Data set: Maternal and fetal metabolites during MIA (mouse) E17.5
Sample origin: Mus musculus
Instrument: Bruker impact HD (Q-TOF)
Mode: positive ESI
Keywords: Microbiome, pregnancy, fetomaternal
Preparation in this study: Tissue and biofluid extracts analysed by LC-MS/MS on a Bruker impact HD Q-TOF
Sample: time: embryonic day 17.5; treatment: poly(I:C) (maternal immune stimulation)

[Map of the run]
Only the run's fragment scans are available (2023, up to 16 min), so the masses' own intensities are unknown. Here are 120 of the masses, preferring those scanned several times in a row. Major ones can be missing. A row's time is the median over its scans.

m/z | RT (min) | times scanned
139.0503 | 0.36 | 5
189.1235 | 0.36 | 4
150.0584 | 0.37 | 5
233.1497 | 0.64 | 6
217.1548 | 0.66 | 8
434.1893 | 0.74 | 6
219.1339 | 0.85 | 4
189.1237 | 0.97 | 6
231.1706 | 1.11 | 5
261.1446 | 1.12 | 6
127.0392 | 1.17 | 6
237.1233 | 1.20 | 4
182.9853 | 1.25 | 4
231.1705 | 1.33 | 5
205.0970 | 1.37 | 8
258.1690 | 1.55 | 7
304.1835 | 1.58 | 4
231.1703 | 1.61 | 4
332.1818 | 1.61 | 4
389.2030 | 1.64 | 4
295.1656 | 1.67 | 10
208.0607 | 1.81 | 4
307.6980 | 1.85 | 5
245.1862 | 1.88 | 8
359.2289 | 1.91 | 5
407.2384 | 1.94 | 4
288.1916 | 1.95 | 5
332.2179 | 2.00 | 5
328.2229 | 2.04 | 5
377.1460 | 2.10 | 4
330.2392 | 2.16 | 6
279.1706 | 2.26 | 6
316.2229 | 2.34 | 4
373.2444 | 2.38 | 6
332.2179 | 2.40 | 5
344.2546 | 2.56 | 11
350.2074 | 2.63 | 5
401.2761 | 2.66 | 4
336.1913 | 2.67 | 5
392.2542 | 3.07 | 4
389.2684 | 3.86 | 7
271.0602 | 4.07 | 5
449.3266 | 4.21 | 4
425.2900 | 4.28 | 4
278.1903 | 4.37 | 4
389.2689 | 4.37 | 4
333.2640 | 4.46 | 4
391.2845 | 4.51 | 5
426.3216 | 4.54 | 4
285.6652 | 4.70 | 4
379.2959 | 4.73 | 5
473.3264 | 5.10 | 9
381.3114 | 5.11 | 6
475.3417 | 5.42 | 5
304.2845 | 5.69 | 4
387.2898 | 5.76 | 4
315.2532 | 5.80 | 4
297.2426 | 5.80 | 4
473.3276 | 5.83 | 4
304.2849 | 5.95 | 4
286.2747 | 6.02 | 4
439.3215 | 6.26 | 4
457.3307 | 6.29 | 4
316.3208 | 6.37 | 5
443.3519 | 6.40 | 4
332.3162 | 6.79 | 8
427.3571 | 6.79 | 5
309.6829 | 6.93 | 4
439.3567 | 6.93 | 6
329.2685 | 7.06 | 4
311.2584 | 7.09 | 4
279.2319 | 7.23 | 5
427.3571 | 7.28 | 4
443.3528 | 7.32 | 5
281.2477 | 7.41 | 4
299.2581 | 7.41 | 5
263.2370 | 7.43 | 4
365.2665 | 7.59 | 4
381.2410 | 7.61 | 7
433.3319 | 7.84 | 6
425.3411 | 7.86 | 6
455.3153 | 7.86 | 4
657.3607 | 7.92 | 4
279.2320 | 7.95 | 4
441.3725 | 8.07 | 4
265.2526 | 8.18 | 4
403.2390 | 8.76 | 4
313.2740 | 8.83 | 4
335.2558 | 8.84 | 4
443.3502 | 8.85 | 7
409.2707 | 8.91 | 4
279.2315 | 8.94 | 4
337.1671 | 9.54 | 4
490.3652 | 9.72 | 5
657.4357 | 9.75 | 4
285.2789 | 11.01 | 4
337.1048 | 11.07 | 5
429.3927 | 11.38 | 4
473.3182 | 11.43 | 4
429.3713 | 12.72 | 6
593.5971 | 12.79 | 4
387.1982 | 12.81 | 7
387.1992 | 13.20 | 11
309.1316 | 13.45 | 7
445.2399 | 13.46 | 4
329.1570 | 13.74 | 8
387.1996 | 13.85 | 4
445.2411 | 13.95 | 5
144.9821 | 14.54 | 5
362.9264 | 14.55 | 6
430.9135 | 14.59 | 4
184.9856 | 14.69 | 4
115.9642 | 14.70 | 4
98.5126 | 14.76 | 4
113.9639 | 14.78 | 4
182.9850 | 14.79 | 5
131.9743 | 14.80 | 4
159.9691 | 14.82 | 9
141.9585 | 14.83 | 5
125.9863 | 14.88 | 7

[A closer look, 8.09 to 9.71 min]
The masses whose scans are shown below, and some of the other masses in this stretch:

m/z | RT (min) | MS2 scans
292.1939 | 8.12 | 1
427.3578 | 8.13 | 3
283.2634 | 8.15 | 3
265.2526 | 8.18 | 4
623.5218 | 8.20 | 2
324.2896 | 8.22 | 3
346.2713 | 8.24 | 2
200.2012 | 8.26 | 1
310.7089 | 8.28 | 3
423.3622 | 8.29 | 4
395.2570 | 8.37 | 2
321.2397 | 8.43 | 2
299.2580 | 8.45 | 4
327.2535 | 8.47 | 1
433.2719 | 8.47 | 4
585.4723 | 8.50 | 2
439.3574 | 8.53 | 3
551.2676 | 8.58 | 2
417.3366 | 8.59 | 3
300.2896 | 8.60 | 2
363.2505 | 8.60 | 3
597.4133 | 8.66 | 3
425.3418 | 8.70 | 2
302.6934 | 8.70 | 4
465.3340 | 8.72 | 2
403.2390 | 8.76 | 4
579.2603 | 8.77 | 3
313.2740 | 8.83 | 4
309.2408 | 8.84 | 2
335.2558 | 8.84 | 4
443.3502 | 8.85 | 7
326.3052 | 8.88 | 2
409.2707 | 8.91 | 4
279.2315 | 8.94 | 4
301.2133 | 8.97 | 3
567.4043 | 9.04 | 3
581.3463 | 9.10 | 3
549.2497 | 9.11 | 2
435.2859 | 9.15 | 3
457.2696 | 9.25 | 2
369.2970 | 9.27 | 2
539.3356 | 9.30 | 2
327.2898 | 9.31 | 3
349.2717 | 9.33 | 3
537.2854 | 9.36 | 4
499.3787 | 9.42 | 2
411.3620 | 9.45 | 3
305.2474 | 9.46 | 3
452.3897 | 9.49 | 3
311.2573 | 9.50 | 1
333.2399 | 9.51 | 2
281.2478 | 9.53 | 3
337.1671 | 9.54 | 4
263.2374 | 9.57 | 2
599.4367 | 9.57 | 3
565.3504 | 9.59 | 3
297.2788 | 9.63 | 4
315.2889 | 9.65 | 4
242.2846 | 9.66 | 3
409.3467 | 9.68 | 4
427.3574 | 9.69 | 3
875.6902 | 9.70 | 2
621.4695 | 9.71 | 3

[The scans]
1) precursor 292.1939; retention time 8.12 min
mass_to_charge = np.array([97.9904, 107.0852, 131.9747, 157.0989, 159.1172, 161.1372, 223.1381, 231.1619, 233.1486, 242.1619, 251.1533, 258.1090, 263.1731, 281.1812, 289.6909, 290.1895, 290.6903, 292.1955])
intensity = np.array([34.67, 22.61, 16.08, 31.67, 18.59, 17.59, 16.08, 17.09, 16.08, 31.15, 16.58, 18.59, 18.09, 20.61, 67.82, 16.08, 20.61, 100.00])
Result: Unknown.

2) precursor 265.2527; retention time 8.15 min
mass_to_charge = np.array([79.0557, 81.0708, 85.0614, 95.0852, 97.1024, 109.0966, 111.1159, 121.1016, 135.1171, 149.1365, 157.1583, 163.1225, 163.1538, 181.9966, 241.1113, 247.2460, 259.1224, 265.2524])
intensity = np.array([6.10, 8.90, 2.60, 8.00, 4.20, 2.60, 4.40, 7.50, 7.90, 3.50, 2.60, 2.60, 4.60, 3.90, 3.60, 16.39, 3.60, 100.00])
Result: The ion is C18H33O+.

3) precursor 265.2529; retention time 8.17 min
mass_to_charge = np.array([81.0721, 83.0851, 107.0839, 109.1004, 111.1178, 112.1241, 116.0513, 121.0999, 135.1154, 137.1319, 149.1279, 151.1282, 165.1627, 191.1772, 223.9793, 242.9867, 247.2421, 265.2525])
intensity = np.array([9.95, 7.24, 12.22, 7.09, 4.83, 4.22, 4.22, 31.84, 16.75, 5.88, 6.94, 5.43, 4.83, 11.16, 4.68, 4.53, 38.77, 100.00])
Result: Fragment formulas: 247.2421 C18H31+, 83.0851 C6H11+. The ion is C18H33O+.

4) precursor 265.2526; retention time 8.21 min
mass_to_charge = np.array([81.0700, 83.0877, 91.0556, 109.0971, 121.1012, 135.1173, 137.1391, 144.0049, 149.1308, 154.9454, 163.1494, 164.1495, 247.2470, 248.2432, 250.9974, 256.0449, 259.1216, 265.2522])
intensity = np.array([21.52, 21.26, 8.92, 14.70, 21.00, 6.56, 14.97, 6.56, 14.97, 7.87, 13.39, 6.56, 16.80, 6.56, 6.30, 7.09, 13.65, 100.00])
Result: Fragment formulas: 163.1494 C12H19+, 121.1012 C9H13+, 81.0700 C6H9+. The ion is C18H33O+.

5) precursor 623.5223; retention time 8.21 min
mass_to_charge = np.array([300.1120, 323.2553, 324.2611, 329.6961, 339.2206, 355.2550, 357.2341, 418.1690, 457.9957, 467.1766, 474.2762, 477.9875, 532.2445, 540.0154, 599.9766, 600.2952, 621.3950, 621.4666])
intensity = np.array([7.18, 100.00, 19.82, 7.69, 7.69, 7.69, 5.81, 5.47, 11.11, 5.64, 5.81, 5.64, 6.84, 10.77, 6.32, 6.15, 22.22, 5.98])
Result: The ion is C36H72NaO6+. This scan alone may not settle the call. Confidence 0.95.

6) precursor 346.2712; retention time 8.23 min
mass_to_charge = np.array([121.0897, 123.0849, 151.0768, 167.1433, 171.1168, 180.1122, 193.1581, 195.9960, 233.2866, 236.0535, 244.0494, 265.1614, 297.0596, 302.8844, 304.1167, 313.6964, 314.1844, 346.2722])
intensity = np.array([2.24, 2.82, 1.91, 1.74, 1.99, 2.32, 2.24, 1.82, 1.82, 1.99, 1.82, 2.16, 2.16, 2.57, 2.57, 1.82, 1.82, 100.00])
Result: The ion is C20H37NNaO2+. Another ion of the same compound would help confirm this.

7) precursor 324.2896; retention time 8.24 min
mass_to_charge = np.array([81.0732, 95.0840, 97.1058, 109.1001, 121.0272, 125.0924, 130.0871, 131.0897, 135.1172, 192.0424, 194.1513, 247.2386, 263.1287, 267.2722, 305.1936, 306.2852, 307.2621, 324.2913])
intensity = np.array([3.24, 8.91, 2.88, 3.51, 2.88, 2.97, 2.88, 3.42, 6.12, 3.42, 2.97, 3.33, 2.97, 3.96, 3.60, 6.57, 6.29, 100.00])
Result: The ion is C20H38NO2+.

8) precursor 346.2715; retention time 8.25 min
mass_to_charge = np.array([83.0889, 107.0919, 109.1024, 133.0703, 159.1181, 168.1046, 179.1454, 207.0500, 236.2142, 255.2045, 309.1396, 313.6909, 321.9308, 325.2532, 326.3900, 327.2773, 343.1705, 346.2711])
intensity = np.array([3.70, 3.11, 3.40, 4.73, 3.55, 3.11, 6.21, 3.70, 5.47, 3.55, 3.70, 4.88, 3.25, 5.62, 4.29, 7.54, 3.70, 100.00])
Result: The ion is C20H37NNaO2+. Another ion of the same compound would help confirm this.

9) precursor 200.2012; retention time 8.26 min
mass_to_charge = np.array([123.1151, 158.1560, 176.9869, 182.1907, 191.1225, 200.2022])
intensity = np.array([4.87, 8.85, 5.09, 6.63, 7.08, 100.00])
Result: C12H26NO+; most likely C12H25NO as [M+H]+. No structure assigned.

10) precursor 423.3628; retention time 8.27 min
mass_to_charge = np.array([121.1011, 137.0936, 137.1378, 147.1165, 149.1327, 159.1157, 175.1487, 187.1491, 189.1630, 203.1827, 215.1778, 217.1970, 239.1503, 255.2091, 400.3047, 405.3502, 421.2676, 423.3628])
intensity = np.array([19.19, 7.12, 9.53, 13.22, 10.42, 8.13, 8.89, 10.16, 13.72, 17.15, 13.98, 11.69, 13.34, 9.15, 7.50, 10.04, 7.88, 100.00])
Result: Fragments: 217.1970 C16H25+, 189.1630 C14H21+, 187.1491 C14H19+, 149.1327 C11H17+, 147.1165 C11H15+, 121.1011 C9H13+. The ion is C30H47O+.

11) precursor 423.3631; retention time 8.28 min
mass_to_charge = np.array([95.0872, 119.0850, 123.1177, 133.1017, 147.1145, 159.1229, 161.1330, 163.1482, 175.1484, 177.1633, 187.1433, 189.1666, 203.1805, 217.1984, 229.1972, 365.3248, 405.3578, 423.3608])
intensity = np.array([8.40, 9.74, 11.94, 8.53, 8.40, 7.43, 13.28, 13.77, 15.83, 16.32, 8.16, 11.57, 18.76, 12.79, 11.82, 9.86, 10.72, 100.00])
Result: Assigned ions: 203.1805 C15H23+, 177.1633 C13H21+. Tentative composition C30H47O+.

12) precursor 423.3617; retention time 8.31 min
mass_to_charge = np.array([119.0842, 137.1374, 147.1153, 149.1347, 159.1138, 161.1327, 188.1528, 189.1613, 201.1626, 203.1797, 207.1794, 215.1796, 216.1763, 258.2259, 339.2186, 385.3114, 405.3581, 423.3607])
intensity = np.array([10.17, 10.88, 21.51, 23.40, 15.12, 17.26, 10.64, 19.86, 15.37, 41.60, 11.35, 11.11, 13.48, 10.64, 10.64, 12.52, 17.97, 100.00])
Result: Assigned product ions: 203.1797 C15H23+, 201.1626 C15H21+, 161.1327 C12H17+. Tentative composition C30H47O+.

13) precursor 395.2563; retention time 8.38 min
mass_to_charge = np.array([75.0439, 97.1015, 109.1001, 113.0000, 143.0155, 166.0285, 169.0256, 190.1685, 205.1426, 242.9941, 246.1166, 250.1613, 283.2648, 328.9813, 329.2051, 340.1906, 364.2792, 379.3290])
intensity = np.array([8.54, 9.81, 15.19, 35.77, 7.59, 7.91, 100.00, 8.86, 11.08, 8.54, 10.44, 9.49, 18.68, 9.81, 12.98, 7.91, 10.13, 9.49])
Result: Ranked ion formulas (unconfirmed): C19H40O6P+, score 0.31. Fragments with one fitting formula: 97.1015 C7H13+, 75.0439 C3H7O2+.

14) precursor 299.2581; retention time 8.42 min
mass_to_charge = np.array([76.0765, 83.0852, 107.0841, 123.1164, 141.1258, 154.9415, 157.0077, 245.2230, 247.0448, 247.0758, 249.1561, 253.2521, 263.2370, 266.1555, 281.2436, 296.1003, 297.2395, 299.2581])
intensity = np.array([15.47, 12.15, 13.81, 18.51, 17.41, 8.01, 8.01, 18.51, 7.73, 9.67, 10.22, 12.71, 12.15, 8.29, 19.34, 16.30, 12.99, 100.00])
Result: The ion is C18H35O3+.

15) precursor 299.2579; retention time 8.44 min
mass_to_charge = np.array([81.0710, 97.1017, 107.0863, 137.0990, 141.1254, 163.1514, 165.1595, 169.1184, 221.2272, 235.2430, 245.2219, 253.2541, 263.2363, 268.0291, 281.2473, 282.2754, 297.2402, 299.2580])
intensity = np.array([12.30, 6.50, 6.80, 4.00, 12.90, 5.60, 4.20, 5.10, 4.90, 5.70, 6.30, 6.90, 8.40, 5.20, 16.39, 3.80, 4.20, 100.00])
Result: The ion is C18H35O3+.

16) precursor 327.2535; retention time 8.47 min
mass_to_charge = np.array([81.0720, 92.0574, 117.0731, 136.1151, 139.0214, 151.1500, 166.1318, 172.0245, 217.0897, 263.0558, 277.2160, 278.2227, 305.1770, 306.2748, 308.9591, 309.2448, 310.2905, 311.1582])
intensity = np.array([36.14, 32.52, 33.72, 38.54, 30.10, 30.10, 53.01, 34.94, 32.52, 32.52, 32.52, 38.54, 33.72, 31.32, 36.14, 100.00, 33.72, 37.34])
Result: Tentative composition C19H35O4+.

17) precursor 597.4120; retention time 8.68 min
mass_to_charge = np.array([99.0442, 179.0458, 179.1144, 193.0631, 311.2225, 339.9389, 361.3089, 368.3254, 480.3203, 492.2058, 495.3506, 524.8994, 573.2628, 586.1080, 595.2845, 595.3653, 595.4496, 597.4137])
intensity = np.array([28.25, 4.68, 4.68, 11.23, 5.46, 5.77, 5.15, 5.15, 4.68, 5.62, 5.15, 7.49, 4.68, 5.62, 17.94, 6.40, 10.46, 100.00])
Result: No confident match or formula.

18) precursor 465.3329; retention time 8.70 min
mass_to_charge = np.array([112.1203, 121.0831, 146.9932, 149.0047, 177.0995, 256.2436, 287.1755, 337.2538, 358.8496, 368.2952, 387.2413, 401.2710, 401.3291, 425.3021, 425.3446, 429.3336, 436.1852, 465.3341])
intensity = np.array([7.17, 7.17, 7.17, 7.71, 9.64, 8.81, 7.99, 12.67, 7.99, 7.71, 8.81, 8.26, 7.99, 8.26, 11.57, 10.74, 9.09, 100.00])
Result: Tentative composition C29H46NaO3+. Another ion of the same compound would help confirm this.

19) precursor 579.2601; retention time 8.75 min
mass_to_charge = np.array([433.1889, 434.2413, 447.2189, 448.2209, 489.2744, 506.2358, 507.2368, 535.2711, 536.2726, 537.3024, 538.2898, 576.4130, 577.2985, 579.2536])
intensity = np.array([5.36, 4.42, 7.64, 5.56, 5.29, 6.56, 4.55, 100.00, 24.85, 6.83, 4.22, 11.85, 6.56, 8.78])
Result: Peaks explained: 535.2711 C33H35N4O3+, 506.2358 C33H32NO4+, 448.2209 C26H30N3O4+. Tentative composition C34H35N4O5+. Confidence 0.81.

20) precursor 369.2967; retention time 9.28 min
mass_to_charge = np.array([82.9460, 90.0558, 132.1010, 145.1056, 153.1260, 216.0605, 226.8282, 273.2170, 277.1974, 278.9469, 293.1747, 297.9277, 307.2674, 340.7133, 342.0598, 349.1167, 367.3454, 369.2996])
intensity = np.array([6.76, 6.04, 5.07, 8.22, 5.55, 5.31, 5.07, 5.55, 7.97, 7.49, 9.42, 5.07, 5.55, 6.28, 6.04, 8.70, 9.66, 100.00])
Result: Tentative composition C20H42NaO4+. Another ion of the same compound would help confirm this.

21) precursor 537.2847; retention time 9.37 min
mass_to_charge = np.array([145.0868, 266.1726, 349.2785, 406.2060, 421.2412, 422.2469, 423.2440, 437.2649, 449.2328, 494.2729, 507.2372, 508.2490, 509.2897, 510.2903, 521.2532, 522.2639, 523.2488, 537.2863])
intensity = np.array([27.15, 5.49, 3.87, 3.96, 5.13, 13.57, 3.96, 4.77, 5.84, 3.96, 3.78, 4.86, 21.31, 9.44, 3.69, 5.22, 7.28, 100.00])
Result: Precursor loses CO to 509.2897.

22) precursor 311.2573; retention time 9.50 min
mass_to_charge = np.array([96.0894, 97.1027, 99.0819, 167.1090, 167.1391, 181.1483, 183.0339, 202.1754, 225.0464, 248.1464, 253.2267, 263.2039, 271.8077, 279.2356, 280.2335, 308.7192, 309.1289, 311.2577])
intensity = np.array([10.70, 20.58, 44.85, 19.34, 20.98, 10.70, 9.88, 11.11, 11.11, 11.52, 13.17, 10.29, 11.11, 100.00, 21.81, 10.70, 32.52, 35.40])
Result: Fragments with one fitting formula: 99.0819 C6H11O+.

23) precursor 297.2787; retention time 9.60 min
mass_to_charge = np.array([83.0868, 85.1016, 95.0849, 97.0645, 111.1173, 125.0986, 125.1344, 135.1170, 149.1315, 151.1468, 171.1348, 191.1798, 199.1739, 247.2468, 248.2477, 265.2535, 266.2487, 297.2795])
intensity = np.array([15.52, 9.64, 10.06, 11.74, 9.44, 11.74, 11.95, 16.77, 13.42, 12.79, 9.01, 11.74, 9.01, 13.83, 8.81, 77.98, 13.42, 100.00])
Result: Assigned product ions: 265.2535 C18H33O+, 135.1170 C10H15+. The ion is C19H37O2+. Confidence 0.97.

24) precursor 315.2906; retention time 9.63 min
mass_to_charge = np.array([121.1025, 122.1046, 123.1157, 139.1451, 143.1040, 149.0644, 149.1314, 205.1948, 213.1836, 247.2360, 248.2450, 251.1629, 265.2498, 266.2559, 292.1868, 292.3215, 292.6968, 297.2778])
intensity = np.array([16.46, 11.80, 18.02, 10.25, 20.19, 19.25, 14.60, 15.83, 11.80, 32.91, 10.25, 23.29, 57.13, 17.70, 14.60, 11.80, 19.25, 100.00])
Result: Fragments: 297.2778 C19H37O2+, 123.1157 C9H15+, 121.1025 C9H13+. The ion is C19H39O3+. Much of the strong signal is not assigned to this ion.

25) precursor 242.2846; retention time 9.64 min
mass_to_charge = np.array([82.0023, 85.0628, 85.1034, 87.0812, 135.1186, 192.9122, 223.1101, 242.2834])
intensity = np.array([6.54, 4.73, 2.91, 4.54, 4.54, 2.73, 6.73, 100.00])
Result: Tentative composition C16H36N+.

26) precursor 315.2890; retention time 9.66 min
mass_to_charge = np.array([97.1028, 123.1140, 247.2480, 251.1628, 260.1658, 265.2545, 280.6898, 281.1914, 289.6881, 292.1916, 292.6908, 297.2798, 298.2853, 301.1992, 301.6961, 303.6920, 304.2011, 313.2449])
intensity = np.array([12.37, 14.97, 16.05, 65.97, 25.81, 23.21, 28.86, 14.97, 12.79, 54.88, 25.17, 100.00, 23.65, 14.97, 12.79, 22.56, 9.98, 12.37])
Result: Tentative composition C19H39O3+. Much of the strong signal is not assigned to this ion.

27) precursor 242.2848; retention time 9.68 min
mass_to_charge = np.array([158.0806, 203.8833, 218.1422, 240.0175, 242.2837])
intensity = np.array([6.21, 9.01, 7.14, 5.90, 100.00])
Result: The ion is C16H36N+.

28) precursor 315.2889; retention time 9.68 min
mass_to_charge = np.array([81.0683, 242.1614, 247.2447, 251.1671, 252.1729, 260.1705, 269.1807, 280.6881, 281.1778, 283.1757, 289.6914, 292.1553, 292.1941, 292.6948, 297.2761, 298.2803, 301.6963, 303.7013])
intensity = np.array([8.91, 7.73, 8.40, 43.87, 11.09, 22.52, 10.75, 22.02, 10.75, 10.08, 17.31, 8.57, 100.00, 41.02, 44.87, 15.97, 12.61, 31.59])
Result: Tentative composition C19H39O3+. This scan alone may not settle the call. Much of the strong signal is not assigned to this ion.

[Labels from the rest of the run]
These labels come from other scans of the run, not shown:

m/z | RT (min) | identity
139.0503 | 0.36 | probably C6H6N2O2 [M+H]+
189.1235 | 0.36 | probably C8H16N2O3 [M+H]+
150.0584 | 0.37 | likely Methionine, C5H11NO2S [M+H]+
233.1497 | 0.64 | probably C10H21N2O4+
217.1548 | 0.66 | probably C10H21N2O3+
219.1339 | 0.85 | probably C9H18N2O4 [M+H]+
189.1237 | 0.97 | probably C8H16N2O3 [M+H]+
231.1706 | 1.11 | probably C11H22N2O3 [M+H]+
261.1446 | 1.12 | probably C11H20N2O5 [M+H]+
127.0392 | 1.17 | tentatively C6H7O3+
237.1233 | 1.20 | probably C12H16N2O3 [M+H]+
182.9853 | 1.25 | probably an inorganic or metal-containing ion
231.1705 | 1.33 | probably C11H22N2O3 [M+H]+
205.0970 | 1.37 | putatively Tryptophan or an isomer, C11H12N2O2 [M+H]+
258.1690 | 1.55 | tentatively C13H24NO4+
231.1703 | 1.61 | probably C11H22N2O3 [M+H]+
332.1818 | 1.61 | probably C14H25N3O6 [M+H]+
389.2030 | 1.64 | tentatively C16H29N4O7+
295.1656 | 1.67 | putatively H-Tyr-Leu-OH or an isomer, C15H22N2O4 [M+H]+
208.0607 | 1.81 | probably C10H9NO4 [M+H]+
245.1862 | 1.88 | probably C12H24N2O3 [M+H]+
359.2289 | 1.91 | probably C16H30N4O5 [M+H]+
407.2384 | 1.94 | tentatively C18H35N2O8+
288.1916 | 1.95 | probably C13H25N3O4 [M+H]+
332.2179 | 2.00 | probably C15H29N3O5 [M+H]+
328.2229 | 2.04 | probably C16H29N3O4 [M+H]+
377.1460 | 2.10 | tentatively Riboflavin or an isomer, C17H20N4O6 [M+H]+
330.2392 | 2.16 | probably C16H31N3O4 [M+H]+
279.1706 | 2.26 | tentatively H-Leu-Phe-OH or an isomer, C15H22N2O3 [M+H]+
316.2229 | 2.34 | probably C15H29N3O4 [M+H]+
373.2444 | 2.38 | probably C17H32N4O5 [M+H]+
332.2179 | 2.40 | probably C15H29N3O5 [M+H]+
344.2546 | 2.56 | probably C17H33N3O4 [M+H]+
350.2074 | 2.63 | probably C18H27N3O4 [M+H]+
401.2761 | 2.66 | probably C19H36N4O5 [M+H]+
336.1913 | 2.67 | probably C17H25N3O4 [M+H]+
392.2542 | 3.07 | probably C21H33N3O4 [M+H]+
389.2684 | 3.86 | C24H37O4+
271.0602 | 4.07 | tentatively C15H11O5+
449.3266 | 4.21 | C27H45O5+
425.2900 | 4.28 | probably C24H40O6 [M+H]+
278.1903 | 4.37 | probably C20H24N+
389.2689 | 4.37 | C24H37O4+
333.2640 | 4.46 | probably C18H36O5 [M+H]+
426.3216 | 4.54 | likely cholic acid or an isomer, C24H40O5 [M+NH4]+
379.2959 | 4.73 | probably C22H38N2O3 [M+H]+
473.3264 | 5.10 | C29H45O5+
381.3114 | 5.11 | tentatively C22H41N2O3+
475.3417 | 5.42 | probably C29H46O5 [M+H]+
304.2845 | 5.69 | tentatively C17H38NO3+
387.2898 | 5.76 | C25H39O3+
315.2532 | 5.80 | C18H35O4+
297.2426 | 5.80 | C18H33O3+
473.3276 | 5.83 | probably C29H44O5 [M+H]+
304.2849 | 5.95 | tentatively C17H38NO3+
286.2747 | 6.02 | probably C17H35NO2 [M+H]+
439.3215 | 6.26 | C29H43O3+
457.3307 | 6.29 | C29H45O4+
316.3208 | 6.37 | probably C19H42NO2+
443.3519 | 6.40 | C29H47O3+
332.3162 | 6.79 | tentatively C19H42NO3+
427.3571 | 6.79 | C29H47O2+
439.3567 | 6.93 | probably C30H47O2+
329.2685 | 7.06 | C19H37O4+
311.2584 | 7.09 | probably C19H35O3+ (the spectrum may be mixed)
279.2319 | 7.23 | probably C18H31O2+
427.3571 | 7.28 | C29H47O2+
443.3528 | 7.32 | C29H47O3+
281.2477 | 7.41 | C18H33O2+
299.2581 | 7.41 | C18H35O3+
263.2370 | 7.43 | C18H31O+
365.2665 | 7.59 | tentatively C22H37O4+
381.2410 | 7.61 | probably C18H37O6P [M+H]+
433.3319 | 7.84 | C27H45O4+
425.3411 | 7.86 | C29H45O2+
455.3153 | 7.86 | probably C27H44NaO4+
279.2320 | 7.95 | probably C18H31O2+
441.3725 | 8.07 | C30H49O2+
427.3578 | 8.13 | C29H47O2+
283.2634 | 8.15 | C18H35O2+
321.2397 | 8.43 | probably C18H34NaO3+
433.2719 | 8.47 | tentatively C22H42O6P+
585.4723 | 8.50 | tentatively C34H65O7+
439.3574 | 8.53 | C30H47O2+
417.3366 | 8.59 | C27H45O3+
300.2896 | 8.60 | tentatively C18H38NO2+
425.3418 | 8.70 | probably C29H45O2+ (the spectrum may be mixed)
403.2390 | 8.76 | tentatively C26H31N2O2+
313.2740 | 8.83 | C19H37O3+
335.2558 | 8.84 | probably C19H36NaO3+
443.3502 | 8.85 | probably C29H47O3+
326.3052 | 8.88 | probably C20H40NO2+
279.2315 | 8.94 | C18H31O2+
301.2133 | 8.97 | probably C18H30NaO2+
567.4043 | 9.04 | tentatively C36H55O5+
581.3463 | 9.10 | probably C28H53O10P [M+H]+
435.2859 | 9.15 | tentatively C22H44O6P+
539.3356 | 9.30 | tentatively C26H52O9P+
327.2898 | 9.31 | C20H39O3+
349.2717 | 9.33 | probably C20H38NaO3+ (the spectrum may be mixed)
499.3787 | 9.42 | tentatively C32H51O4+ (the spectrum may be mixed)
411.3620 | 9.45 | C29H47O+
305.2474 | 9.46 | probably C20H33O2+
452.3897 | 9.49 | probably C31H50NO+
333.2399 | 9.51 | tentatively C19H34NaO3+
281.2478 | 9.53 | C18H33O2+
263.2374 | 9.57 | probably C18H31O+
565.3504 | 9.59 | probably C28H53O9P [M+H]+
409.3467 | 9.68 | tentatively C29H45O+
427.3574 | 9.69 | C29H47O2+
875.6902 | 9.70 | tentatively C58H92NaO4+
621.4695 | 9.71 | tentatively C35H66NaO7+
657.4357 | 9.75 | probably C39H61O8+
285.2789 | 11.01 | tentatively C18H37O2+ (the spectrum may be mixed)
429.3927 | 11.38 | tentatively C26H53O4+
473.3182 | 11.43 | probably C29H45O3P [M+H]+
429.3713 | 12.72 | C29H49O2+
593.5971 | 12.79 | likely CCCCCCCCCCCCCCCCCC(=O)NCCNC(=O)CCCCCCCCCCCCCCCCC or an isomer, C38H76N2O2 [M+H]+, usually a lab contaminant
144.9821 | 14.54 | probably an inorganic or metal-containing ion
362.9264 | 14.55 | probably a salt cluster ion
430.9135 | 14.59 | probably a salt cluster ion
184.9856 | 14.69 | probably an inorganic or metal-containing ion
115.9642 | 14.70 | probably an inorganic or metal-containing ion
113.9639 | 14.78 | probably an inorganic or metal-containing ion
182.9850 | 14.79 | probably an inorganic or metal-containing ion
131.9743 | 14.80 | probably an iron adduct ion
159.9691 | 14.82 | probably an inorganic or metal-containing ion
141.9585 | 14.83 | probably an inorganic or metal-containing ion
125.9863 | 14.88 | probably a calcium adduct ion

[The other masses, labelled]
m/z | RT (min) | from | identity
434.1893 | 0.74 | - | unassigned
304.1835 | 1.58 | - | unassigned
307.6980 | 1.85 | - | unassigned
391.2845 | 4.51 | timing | probably [M+H-H2O]+ of the molecule that gives 426.3216 (likely cholic acid or an isomer)
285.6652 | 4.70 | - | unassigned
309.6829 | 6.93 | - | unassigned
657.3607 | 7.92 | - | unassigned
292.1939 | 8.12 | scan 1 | unassigned
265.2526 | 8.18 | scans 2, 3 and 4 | probably C18H33O+
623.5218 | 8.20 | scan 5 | probably C36H72NaO6+
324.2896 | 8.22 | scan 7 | probably C20H38NO2+
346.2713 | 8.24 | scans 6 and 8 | probably C20H37NNaO2+
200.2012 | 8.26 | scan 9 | probably C12H25NO [M+H]+
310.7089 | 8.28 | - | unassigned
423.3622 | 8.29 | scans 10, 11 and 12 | probably C30H47O+
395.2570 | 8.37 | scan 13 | unassigned
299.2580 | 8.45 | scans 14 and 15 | probably C18H35O3+
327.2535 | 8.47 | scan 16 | tentatively C19H35O4+
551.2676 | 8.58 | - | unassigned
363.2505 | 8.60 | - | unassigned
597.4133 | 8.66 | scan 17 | unassigned
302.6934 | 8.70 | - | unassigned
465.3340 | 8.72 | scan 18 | tentatively C29H46NaO3+
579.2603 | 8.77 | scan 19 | tentatively C34H35N4O5+
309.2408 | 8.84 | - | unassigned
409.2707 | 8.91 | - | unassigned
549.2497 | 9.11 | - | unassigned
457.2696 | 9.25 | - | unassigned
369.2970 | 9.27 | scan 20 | tentatively C20H42NaO4+
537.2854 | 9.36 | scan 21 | unassigned
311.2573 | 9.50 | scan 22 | unassigned
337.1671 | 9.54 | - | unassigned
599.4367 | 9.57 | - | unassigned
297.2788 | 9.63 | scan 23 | C19H37O2+
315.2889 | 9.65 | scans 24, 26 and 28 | probably C19H39O3+ (the spectrum may be mixed)
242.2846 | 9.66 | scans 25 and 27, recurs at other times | tentatively C16H36N+ (perhaps background, or a peak's tail)
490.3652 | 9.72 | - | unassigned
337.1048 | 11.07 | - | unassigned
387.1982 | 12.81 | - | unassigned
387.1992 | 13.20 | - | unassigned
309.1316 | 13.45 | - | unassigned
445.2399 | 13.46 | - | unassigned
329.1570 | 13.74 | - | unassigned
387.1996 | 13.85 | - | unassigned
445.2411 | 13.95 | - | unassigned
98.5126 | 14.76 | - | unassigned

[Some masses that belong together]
- At 4.54 min, 2 masses probably come from one molecule, likely cholic acid or an isomer (C24H40O5): 426.3216 [M+NH4]+ and 391.2845 [M+H-H2O]+.